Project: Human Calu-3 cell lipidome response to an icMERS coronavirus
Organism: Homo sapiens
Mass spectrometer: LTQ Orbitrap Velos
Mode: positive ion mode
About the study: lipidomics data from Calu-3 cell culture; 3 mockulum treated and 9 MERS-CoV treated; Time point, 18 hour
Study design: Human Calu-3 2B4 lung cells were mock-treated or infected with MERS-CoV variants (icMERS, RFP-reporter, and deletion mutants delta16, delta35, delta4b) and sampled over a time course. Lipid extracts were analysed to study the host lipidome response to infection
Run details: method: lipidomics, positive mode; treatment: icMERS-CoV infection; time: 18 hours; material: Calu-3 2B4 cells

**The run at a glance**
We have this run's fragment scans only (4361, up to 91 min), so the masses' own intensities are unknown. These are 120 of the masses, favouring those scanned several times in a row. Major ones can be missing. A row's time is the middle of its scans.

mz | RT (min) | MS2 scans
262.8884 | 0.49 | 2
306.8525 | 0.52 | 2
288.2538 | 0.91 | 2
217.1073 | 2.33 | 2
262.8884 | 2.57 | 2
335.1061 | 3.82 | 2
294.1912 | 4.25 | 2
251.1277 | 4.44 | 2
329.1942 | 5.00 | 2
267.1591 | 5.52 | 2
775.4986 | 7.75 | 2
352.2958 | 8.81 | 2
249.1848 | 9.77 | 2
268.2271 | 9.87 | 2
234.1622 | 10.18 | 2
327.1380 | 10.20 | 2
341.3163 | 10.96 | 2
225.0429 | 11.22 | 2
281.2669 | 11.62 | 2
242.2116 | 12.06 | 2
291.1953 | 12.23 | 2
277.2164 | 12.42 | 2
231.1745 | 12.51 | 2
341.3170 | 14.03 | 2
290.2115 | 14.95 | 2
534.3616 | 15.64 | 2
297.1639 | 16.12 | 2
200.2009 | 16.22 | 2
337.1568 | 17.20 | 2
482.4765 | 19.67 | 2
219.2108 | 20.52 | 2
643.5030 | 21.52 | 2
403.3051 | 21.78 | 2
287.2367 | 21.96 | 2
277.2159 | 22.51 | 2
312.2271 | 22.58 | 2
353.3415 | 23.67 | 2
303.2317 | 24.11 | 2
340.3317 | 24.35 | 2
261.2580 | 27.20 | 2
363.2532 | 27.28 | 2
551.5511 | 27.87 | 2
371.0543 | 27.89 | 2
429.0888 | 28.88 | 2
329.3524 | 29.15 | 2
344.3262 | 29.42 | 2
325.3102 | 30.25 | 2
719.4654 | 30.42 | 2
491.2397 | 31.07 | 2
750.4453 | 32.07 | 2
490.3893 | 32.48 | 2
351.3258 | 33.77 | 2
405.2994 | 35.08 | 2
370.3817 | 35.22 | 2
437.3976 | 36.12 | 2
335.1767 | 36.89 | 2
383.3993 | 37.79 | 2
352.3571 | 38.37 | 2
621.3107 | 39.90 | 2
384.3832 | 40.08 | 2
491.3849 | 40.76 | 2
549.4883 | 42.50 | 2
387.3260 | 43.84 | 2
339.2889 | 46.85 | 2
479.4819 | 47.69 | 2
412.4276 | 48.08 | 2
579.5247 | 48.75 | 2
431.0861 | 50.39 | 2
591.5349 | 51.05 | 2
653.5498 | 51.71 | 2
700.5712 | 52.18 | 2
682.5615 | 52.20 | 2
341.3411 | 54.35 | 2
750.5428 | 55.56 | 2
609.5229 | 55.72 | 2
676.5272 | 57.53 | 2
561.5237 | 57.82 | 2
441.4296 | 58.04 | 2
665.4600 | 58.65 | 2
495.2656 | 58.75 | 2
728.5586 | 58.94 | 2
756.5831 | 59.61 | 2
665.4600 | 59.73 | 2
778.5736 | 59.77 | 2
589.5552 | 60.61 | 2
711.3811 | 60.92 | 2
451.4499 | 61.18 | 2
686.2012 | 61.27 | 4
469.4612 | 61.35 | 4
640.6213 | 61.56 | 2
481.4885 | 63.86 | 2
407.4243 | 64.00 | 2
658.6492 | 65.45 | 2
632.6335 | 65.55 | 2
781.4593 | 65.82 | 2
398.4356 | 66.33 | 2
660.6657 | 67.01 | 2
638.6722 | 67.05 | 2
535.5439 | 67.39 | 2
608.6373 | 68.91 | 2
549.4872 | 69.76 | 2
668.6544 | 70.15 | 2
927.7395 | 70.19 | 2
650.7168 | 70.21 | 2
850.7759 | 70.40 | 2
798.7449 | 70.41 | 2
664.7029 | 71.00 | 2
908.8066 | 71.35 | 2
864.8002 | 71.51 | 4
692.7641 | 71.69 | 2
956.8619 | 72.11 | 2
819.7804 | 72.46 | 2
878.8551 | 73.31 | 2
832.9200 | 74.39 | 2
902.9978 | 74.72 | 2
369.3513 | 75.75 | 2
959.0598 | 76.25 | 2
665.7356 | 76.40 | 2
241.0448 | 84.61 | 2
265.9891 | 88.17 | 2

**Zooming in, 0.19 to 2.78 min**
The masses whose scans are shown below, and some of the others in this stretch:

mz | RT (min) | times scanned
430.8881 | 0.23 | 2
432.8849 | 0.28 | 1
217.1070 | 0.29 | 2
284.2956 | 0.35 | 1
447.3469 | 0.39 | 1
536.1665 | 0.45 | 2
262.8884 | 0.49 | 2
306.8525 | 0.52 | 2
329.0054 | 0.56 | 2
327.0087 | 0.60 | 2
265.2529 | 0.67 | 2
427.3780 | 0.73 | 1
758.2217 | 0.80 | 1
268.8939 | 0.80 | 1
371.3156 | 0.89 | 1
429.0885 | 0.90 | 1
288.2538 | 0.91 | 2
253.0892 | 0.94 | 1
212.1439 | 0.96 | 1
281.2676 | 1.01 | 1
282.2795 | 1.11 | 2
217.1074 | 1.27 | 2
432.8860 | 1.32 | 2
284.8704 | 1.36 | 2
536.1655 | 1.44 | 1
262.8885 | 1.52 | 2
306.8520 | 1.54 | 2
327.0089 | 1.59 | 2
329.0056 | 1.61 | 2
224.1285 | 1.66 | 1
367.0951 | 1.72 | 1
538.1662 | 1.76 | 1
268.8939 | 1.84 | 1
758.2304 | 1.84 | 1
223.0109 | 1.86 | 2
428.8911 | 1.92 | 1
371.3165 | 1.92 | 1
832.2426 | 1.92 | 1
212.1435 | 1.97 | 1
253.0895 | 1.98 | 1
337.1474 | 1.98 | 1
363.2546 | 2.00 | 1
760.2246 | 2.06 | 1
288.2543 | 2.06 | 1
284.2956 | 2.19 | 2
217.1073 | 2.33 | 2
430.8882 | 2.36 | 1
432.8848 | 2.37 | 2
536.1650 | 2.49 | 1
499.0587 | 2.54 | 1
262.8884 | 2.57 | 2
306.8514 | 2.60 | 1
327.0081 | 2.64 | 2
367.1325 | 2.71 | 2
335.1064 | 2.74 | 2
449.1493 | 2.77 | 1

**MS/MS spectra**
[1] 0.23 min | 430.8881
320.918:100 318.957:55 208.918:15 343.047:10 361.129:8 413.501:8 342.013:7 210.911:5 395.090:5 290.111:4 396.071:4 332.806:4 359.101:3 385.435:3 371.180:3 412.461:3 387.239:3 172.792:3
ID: Reads as inorganic or metal-containing ion. This scan alone may not settle the call. Confidence 0.78.

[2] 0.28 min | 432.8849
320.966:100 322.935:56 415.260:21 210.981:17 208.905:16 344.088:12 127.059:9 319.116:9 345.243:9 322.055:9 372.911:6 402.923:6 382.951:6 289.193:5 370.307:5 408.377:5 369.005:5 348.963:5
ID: Reads as inorganic or metal-containing ion. This scan alone may not settle the call. Confidence 0.78.

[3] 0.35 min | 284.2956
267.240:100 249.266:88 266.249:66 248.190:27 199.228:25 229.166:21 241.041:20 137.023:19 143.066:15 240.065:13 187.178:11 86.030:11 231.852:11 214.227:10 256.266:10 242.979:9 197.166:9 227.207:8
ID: Best ion formula, uncertain: C18H38NO+. This scan alone may not settle the call. Much of the strong signal is not assigned to this ion.

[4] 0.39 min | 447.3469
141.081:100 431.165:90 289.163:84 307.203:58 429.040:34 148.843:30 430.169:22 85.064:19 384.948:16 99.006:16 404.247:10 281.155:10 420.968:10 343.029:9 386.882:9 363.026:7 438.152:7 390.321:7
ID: Best ion formula, uncertain: C28H47O4+. Much of the strong signal is not assigned to this ion.

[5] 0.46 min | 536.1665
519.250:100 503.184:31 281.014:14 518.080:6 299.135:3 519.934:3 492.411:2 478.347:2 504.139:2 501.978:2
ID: Reads as siloxane background ion. This scan alone may not settle the call. Confidence 0.93.

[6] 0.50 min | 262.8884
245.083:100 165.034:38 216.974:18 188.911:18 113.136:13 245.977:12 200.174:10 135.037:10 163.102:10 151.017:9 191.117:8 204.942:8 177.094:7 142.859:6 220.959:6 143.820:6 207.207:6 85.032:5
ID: Reads as inorganic or metal-containing ion. This scan alone may not settle the call. Confidence 0.78.

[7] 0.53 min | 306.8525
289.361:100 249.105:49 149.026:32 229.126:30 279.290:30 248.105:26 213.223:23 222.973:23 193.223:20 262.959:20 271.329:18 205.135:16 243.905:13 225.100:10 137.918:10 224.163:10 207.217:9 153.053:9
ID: Reads as inorganic or metal-containing ion. This scan alone may not settle the call. Confidence 0.78.

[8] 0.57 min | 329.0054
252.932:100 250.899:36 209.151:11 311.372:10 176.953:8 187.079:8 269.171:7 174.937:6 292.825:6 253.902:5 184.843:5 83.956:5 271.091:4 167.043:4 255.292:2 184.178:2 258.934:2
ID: Reads as inorganic or metal-containing ion. Confidence 0.80.

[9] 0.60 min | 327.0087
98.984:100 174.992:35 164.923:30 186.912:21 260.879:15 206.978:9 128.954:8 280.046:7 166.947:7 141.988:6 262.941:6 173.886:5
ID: Best ion formula, uncertain: C9H19Cl3O4P+. Confidence 0.57. Class: Organic phosphoric acids and derivatives.
Candidates for C9H18Cl3O4P [M+H]+, with the chance of each:
  Tris(1-chloro-2-propyl)phosphate, CC(CCl)OP(=O)(OC(C)CCl)OC(C)CCl 20%
  none of these 80%

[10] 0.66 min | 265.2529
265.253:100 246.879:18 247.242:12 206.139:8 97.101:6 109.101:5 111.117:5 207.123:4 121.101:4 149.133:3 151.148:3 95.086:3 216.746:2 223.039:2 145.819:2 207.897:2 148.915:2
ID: The ion is C18H33O+. Confidence 0.99. Class: Fatty Acyls.
Fragment ions:
  265.253 C18H33O+ precursor
  247.242 C18H31+ loss of H2O
  151.148 C11H19+
  149.133 C11H17+
  121.101 C9H13+
  111.117 C8H15+
  109.101 C8H13+
  97.101 C7H13+
  95.086 C7H11+

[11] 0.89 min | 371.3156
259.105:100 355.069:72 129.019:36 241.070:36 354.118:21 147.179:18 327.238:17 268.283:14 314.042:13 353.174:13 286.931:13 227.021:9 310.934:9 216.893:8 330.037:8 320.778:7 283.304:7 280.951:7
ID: Best ion formula, uncertain: C22H43O4+. Much of the strong signal is not assigned to this ion.

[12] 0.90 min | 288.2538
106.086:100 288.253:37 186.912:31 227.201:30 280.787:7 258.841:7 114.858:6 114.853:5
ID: Best ion formula, uncertain: C16H34NO3+. This scan alone may not settle the call. Confidence 0.68.
Fragment ions:
  288.253 C16H34NO3+ precursor
  227.201 C14H27O2+ loss of C2H7NO
  106.086 C4H12NO2+

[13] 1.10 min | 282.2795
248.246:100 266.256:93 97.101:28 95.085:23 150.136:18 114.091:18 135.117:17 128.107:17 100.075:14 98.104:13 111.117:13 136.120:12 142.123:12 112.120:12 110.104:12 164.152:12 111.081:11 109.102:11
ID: The ion is C18H36NO+. Much of the strong signal is not assigned to this ion.

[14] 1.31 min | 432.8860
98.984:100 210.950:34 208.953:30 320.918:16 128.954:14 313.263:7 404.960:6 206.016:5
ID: Reads as inorganic or metal-containing ion. Confidence 0.80.

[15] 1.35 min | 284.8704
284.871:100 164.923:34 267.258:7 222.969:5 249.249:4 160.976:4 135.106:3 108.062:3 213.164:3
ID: Reads as inorganic or metal-containing ion. Confidence 0.80.

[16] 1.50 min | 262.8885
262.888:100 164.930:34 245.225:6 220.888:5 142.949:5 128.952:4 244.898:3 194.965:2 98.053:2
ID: Reads as inorganic or metal-containing ion. Confidence 0.80.

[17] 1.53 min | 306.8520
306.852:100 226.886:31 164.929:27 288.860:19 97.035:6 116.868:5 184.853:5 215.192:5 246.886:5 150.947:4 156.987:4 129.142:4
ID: Reads as inorganic or metal-containing ion. This scan alone may not settle the call. Confidence 0.78.

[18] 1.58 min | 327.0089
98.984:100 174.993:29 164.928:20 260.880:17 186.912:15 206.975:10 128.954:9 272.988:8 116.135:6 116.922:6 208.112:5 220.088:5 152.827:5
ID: Best ion formula, uncertain: C9H19Cl3O4P+. Confidence 0.57.
Candidates for C9H18Cl3O4P [M+H]+, with the chance of each:
  Tris(1-chloro-2-propyl)phosphate, CC(CCl)OP(=O)(OC(C)CCl)OC(C)CCl 20%
  none of these 80%
Fragment ions:
  164.928 CH4Cl2O3P+

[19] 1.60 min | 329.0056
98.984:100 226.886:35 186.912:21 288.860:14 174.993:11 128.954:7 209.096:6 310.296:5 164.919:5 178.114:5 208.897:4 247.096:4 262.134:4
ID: Reads as inorganic or metal-containing ion. Confidence 0.80.

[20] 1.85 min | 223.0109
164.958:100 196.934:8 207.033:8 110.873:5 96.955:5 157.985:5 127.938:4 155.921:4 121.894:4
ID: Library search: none. Tentative formulas, best first: C8H7N4S2+, score 0.28.

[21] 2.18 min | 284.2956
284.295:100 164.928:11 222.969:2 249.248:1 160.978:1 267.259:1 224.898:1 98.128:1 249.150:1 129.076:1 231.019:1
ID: Best ion formula, uncertain: C18H38NO+.

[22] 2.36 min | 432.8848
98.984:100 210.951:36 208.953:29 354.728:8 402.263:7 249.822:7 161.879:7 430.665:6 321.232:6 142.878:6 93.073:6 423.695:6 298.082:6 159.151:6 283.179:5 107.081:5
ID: Reads as inorganic or metal-containing ion. Confidence 0.80.

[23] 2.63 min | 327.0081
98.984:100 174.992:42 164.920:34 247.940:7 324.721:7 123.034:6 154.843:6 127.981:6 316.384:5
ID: Best ion formula, uncertain: C9H19Cl3O4P+. Confidence 0.57.
Candidates for C9H18Cl3O4P [M+H]+, with the chance of each:
  Tris(1-chloro-2-propyl)phosphate, CC(CCl)OP(=O)(OC(C)CCl)OC(C)CCl 20%
  none of these 80%

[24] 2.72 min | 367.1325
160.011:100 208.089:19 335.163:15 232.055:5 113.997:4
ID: [M+H]+ of C17H22N2O5S; best candidate, uncertain: COC(=O)C(NC(=O)Cc1ccccc1)C1NC(C(=O)O)C(C)(C)S1. This scan alone may not settle the call. Confidence 0.67.
Candidates for C17H22N2O5S [M+H]+, with the chance of each:
  COC(=O)C(NC(=O)Cc1ccccc1)C1NC(C(=O)O)C(C)(C)S1 67%
  none of these 33%
Fragment ions:
  208.089 C15H12O+•
  160.011 C4H4N2O5+•

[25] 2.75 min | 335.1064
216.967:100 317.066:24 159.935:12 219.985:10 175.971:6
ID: The ion is C16H19N2O4S+. This scan alone may not settle the call. Much of the strong signal is not assigned to this ion.

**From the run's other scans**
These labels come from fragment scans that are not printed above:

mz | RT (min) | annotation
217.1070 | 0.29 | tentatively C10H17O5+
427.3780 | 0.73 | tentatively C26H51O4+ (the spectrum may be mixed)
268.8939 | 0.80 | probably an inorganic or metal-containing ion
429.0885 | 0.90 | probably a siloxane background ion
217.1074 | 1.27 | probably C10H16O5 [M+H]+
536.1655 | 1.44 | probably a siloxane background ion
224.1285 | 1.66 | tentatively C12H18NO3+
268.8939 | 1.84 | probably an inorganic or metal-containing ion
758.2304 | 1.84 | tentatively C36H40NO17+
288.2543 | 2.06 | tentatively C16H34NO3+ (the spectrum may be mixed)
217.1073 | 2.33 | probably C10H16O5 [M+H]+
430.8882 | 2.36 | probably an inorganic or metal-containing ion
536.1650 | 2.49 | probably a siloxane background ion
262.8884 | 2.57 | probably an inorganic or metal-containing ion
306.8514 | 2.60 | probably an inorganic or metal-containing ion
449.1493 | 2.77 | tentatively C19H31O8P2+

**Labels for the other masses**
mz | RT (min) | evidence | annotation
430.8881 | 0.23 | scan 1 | probably an inorganic or metal-containing ion
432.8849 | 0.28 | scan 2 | probably an inorganic or metal-containing ion
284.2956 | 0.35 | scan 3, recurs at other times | tentatively C18H38NO+ (the spectrum may be mixed) (perhaps background, or a peak's tail)
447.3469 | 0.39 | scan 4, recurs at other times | tentatively C28H47O4+ (the spectrum may be mixed) (perhaps background, or a peak's tail)
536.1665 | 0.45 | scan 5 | probably a siloxane background ion
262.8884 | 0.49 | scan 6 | probably an inorganic or metal-containing ion
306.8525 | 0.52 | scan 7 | probably an inorganic or metal-containing ion
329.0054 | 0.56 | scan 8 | probably an inorganic or metal-containing ion
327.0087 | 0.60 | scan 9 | tentatively C9H19Cl3O4P+
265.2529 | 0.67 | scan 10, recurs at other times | C18H33O+ (perhaps background, or a peak's tail)
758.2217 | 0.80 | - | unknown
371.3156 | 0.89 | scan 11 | tentatively C22H43O4+ (the spectrum may be mixed)
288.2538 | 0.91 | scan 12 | tentatively C16H34NO3+
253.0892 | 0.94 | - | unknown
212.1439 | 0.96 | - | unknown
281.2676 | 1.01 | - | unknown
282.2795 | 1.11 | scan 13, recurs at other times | probably C18H36NO+ (the spectrum may be mixed) (perhaps background, or a peak's tail)
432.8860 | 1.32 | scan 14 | probably an inorganic or metal-containing ion
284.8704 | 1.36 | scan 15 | probably an inorganic or metal-containing ion
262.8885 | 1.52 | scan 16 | probably an inorganic or metal-containing ion
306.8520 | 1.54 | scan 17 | probably an inorganic or metal-containing ion
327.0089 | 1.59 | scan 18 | tentatively C9H19Cl3O4P+
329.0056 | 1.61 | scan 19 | probably an inorganic or metal-containing ion
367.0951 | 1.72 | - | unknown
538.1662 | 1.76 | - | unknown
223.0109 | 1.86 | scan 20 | unknown
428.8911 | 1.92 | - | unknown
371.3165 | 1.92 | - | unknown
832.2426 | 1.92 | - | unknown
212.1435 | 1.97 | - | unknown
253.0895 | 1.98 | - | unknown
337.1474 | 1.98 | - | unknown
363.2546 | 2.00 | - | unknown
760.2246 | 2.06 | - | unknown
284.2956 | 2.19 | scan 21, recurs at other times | tentatively C18H38NO+ (perhaps background, or a peak's tail)
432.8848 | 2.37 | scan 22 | probably an inorganic or metal-containing ion
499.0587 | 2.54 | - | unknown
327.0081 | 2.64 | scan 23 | tentatively C9H19Cl3O4P+
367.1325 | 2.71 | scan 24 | tentatively COC(=O)C(NC(=O)Cc1ccccc1)C1NC(C(=O)O)C(C)(C)S1, C17H22N2O5S [M+H]+
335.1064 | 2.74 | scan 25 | probably C16H19N2O4S+ (the spectrum may be mixed)